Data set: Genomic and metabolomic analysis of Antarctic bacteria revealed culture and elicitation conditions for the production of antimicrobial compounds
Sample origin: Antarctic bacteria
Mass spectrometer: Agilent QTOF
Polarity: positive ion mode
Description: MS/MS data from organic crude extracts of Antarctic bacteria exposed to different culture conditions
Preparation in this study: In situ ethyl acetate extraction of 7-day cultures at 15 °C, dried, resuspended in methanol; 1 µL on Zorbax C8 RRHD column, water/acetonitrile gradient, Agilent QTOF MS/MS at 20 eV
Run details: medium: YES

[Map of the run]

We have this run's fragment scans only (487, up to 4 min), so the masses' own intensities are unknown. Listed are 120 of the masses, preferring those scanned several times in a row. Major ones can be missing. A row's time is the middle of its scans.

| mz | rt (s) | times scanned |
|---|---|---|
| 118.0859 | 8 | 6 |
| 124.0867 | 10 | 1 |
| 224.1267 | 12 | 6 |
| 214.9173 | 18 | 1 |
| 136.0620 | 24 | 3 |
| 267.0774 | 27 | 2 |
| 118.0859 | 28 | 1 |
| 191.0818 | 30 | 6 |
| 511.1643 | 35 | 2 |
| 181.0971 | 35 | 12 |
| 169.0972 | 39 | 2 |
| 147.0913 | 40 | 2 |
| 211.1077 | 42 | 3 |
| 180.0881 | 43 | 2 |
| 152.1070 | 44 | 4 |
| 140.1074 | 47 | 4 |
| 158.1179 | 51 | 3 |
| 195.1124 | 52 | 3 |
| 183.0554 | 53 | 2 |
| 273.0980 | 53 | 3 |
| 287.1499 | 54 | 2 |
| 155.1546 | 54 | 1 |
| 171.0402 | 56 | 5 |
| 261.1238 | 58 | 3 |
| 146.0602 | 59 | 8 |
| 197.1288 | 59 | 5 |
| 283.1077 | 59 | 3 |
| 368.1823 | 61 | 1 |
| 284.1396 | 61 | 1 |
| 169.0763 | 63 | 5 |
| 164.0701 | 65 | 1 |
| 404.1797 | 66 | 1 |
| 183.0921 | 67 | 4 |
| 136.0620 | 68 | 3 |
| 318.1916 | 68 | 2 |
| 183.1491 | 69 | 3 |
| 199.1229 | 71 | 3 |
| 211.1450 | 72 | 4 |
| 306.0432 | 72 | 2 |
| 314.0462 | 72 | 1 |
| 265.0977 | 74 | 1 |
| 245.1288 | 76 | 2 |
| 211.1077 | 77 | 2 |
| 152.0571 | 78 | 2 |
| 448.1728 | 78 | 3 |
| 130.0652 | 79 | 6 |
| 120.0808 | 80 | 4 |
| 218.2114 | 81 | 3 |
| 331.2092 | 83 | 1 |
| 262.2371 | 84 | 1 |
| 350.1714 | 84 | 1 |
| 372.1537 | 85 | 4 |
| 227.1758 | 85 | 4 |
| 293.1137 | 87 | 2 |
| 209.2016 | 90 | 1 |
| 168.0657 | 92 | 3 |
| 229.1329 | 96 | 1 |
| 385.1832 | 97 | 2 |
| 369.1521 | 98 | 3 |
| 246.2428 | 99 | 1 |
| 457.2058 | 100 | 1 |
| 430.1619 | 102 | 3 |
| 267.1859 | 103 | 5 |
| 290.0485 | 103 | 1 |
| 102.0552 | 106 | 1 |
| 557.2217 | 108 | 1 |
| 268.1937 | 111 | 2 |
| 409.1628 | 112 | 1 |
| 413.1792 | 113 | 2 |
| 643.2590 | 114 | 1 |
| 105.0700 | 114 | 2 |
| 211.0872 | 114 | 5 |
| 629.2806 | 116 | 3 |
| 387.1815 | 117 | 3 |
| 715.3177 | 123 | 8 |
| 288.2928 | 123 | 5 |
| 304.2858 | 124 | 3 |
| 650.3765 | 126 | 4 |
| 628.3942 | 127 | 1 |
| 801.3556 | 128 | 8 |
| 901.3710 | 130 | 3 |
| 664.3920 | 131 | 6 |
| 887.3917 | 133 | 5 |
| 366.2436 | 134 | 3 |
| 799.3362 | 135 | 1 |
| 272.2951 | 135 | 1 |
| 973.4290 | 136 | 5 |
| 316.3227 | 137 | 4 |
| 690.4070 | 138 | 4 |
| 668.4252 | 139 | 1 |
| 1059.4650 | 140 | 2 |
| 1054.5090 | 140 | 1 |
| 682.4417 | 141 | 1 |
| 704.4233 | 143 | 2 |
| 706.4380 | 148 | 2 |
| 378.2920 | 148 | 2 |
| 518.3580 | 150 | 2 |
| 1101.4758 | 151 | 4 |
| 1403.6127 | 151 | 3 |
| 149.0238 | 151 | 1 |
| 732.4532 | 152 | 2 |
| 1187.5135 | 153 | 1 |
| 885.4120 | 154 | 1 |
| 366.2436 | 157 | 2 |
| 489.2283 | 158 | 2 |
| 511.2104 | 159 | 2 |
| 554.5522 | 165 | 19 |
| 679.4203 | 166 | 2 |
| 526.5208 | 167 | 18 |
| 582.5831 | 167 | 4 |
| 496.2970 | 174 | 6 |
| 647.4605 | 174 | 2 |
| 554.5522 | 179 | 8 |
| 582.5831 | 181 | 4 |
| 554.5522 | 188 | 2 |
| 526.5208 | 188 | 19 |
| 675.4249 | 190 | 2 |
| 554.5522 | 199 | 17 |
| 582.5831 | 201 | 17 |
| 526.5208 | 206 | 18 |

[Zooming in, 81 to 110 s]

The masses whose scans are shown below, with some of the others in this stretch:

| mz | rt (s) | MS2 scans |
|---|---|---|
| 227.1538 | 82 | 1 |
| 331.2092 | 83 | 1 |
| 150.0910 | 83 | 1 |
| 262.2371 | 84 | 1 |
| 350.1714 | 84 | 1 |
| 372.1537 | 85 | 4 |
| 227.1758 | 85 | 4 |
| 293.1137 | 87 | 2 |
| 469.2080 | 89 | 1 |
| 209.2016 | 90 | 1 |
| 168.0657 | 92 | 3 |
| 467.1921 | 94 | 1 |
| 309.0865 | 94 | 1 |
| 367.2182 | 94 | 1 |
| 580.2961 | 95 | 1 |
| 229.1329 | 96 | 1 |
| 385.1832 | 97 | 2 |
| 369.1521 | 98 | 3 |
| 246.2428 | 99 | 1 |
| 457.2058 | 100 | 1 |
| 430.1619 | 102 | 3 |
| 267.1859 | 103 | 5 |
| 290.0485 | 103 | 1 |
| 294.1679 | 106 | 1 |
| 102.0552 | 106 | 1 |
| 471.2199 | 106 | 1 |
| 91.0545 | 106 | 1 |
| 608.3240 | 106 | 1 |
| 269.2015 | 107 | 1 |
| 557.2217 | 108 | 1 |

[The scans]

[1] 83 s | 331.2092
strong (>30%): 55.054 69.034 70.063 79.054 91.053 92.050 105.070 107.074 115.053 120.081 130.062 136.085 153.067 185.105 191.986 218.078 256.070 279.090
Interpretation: By mass alone: 120.081 C8H10N+, 105.070 C8H9+, 92.050 C6H6N+, 55.054 C4H7+. Often a marker: 120.081 (phenylalanine immonium); isomers are possible.

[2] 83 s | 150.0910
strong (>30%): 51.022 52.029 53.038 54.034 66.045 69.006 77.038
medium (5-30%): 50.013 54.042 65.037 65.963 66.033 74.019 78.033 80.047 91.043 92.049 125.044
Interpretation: Tentative composition C9H12NO+. Confidence 0.90.
Annotated peaks:
m/z 51.022 C4H3+ loss of C5H9NO
m/z 53.038 C4H5+ loss of C5H7NO
m/z 54.034 C3H4N+ loss of C6H8O
m/z 65.037 C5H5+ loss of C4H7NO
m/z 66.033 C4H4N+ loss of C5H8O
m/z 77.038 C6H5+ loss of C3H7NO
m/z 78.033 C5H4N+ loss of C4H8O
m/z 92.049 C6H6N+ loss of C3H6O

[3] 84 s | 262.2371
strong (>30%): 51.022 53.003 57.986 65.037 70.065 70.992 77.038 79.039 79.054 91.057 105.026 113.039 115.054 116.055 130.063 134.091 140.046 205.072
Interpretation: Tentative composition C14H32NO3+. A better scan would help confirm this. Much of the strong signal is not assigned to this ion.

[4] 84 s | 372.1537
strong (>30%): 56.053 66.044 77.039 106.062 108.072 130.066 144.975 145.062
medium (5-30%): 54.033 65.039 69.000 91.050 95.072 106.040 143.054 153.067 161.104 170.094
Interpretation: By mass alone: 77.039 C6H5+, 65.039 C5H5+, 54.033 C3H4N+.

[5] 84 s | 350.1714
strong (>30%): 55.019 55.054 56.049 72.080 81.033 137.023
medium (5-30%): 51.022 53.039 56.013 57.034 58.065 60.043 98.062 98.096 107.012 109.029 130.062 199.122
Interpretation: Candidate ion formulas, none certain: C22H24NO3+, score 0.18. By mass alone: 98.096 C6H12N+, 72.080 C4H10N+, 60.043 C2H6NO+, 58.065 C3H8N+, 57.034 C3H5O+, 56.049 C3H6N+, 56.013 C2H2NO+, 55.054 C4H7+, 55.019 C3H3O+, 53.039 C4H5+.

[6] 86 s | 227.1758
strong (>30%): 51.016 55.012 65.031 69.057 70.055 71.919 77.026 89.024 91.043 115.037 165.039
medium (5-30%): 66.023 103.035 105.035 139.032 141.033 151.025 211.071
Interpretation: Tentative composition C12H23N2O2+. A better scan would help confirm this. Much of the strong signal is not assigned to this ion.

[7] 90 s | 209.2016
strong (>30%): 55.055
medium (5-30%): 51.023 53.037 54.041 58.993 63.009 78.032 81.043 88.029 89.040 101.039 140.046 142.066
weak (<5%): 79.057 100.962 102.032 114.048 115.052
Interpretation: C13H25N2+; most likely C13H24N2 as [M+H]+. No structure assigned. A better scan would help confirm this. Confidence 0.79.
Annotated peaks:
m/z 51.023 C4H3+
m/z 53.037 C4H5+
m/z 55.055 C4H7+
m/z 78.032 C5H4N+
m/z 81.043 C4H5N2+
m/z 89.040 C7H5+

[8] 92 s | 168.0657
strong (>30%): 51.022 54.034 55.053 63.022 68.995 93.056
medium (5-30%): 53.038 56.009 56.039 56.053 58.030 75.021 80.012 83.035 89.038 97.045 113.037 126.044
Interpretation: C8H10NO3+; most likely C8H9NO3 as [M+H]+. No structure assigned. Confidence 0.86.
Annotated peaks:
m/z 51.022 C4H3+
m/z 53.038 C4H5+
m/z 54.034 C3H4N+
m/z 55.053 C4H7+
m/z 58.030 C2H4NO+
m/z 63.022 C5H3+
m/z 80.012 C4H2NO+ loss of C4H8O2
m/z 89.038 C7H5+ loss of CH5NO3

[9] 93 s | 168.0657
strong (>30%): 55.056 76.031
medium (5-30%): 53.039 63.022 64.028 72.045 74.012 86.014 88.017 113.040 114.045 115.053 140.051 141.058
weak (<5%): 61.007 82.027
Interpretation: C8H10NO3+; most likely C8H9NO3 as [M+H]+. No structure assigned. A better scan would help confirm this. Confidence 0.84.
Annotated peaks:
m/z 53.039 C4H5+
m/z 55.056 C4H7+
m/z 63.022 C5H3+
m/z 72.045 C3H6NO+ loss of C5H4O2

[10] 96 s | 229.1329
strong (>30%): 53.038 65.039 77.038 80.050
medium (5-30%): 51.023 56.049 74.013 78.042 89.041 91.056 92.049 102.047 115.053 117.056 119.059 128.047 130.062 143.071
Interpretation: Tentative composition C14H17N2O+. Confidence 0.60.
Structure candidates for C14H16N2O [M+H]+, most likely first:
22% COc1ccc(C2NCCn3cccc32)cc1
4% Boseongazepine C, CC=C1CC2CNc3ccccc3C(=O)N2C1
74% none of these
Annotated peaks:
m/z 51.023 C4H3+
m/z 53.038 C4H5+
m/z 56.049 C3H6N+
m/z 65.039 C5H5+
m/z 77.038 C6H5+
m/z 80.050 C5H6N+
m/z 92.049 C6H6N+
m/z 115.053 C9H7+
m/z 119.059 C7H7N2+

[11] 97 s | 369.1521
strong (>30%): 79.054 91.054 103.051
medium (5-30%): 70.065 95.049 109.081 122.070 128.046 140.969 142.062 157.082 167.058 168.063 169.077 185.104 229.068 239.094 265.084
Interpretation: By mass alone: 91.054 C7H7+, 70.065 C4H8N+. Often a marker: 91.054 (benzyl or tropylium), 70.065 (proline immonium); isomers are possible.

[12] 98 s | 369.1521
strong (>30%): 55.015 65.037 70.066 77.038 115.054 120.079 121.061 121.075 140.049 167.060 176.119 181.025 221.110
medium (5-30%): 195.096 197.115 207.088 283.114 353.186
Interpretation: By mass alone: 115.054 C9H7+, 70.066 C4H8N+. Often a marker: 70.066 (proline immonium); isomers are possible.

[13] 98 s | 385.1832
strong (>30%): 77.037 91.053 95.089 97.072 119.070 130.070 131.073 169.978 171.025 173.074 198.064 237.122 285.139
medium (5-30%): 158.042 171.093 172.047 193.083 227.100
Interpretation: By mass alone: 119.070 C5H11O3+.

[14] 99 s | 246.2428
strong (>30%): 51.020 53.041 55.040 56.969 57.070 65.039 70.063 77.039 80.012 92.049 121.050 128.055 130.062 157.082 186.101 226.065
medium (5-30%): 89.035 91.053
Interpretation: Composition C14H32NO2+; not identified further. A better scan would help confirm this. Much of the strong signal is not assigned to this ion.

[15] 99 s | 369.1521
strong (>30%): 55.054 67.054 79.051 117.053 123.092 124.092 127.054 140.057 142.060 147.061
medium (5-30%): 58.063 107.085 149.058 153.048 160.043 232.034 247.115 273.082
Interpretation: By mass alone: 127.054 C10H7+, 123.092 C7H11N2+, 117.053 C5H9O3+, 67.054 C5H7+, 55.054 C4H7+.

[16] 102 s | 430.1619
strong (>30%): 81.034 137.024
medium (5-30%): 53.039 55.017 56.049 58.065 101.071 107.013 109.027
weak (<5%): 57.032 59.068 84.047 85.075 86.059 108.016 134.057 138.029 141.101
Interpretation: By mass alone: 101.071 C4H9N2O+, 58.065 C3H8N+, 56.049 C3H6N+, 55.017 C3H3O+, 53.039 C4H5+.

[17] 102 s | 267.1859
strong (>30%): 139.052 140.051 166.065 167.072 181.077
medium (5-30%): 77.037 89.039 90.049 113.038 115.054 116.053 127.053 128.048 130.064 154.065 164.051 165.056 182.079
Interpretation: Probably not a sample metabolite as such: calcium adduct ion, CaC14H29NO+. Confidence 0.55.

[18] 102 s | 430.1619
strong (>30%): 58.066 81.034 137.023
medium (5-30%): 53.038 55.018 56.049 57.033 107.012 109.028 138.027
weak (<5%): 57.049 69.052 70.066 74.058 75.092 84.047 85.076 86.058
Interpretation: Candidate ion formulas, none certain: C18H28N3O7S+, score 0.11. By mass alone: 58.066 C3H8N+, 57.033 C3H5O+, 56.049 C3H6N+, 55.018 C3H3O+.

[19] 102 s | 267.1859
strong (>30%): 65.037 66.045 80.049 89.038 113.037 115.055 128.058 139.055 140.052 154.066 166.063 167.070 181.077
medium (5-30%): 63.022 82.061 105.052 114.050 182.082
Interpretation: Probably not a sample metabolite as such: calcium adduct ion, CaC14H29NO+. Confidence 0.55.

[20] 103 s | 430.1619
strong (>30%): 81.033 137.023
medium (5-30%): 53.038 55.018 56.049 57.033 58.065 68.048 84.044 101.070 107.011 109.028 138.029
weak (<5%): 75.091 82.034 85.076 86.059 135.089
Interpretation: Candidate ion formulas, none certain: C18H28N3O7S+, score 0.10. By mass alone: 101.070 C4H9N2O+, 84.044 C4H6NO+, 58.065 C3H8N+, 57.033 C3H5O+, 56.049 C3H6N+, 55.018 C3H3O+.

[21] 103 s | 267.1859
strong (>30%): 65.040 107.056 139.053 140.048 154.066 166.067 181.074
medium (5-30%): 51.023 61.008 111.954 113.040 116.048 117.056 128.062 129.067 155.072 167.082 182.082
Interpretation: C18H23N2+; most likely C18H22N2 as [M+H]+. No structure assigned. A better scan would help confirm this. Confidence 0.72.
Annotated peaks:
m/z 51.023 C4H3+
m/z 65.040 C5H5+
m/z 116.048 C8H6N+
m/z 139.053 C11H7+
m/z 140.048 C10H6N+
m/z 181.074 C12H9N2+ loss of C6H14

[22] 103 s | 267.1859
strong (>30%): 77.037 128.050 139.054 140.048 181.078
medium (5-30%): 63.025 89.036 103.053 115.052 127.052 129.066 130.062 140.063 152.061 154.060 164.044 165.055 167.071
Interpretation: Composition C18H23N2+; not identified further. A better scan would help confirm this. Confidence 0.96.
Annotated peaks:
m/z 77.037 C6H5+
m/z 103.053 C8H7+
m/z 115.052 C9H7+
m/z 128.050 C9H6N+
m/z 139.054 C11H7+
m/z 140.048 C10H6N+

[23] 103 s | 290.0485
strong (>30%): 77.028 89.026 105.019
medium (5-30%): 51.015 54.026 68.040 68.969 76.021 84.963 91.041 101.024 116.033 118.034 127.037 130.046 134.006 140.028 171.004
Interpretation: Candidate ion formulas, none certain: C14H12NO4S+, score 0.13. By mass alone: 116.033 C4H6NO3+.

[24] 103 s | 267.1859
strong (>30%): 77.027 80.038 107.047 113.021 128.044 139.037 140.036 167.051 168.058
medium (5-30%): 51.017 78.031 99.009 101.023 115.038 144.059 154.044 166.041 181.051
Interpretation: Tentative composition C18H23N2+. A better scan would help confirm this. Much of the strong signal is not assigned to this ion.

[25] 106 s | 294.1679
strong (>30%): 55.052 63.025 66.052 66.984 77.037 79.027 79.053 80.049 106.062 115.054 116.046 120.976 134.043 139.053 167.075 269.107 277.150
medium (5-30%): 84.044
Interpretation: Tentative composition C14H25NNaO4+. This ion alone may not settle the call. Confidence 0.59.
Annotated peaks:
m/z 80.049 C5H6N+
m/z 84.044 C4H6NO+
m/z 106.062 C5H9NNa+
m/z 115.054 C9H7+
m/z 116.046 C6H7NNa+
m/z 134.043 C4H8NO4+
m/z 139.053 C11H7+

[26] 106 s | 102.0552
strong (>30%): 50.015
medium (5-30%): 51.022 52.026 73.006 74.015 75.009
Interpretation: Tentative composition C4H8NO2+. Confidence 0.80.

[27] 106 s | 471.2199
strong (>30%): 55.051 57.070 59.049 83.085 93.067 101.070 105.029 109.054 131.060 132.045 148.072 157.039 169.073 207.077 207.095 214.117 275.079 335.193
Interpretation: By mass alone: 101.070 C4H9N2O+, 83.085 C6H11+, 59.049 C3H7O+, 57.070 C4H9+.

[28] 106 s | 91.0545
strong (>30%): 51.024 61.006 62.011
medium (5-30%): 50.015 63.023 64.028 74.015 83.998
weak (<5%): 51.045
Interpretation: Tentative composition C7H7+. Confidence 0.83.
Annotated peaks:
m/z 51.024 C4H3+ loss of C3H4
m/z 63.023 C5H3+ loss of C2H4

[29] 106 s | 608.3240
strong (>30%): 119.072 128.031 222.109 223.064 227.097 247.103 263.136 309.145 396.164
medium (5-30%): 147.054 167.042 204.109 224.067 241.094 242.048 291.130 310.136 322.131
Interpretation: Unknown.

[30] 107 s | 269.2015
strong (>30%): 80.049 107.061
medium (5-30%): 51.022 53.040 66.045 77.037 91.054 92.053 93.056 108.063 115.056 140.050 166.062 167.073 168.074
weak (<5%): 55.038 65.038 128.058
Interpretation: Likely 6PPD, CC(C)CC(C)Nc1ccc(Nc2ccccc2)cc1 (C18H24N2, [M+H]+). Confidence 0.87. Likely class: Organonitrogen compounds.
Structure candidates for C18H24N2 [M+H]+, most likely first:
87% 6PPD, CC(C)CC(C)Nc1ccc(Nc2ccccc2)cc1
4% 4-N-hexan-2-yl-1-N-phenylbenzene-1,4-diamine, CCCCC(C)Nc1ccc(Nc2ccccc2)cc1
9% none of these
Annotated peaks:
m/z 51.022 C4H3+
m/z 53.040 C4H5+
m/z 65.038 C5H5+
m/z 77.037 C6H5+ phenyl
m/z 80.049 C5H6N+
m/z 91.054 C7H7+
m/z 107.061 C6H7N2+
m/z 140.050 C10H6N+

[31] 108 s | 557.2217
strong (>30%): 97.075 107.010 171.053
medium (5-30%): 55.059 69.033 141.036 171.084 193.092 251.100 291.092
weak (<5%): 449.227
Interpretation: Candidate ion formulas, none certain: C27H33N4O9+, score 0.08.

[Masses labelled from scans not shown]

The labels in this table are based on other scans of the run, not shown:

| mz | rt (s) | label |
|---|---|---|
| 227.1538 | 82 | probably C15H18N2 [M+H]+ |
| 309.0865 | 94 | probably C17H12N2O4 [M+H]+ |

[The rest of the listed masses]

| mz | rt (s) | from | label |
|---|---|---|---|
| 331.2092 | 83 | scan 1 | unlabelled |
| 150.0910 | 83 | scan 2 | tentatively C9H12NO+ |
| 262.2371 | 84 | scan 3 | tentatively C14H32NO3+ (the spectrum may be mixed) |
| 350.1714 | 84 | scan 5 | unlabelled |
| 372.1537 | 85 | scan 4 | unlabelled |
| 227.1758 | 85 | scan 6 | tentatively C12H23N2O2+ (the spectrum may be mixed) |
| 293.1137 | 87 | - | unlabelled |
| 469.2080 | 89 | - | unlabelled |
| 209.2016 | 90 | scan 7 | probably C13H24N2 [M+H]+ |
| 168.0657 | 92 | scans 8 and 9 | probably C8H9NO3 [M+H]+ |
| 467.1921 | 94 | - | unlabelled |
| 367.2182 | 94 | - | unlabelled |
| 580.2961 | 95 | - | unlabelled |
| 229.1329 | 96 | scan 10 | tentatively C14H17N2O+ |
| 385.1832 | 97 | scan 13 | unlabelled |
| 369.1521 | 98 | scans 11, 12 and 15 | unlabelled |
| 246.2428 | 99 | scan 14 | probably C14H32NO2+ (the spectrum may be mixed) |
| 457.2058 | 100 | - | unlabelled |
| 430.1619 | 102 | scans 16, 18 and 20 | unlabelled |
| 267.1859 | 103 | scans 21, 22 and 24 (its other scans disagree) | probably C18H22N2 [M+H]+ |
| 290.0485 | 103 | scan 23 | unlabelled |
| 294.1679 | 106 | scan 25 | tentatively C14H25NNaO4+ |
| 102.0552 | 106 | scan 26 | tentatively C4H8NO2+ |
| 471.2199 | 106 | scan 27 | unlabelled |
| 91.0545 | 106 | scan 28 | tentatively C7H7+ |
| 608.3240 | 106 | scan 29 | unlabelled |
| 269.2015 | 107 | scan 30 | likely 6PPD, C18H24N2 [M+H]+, usually a lab contaminant |
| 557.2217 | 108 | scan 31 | unlabelled |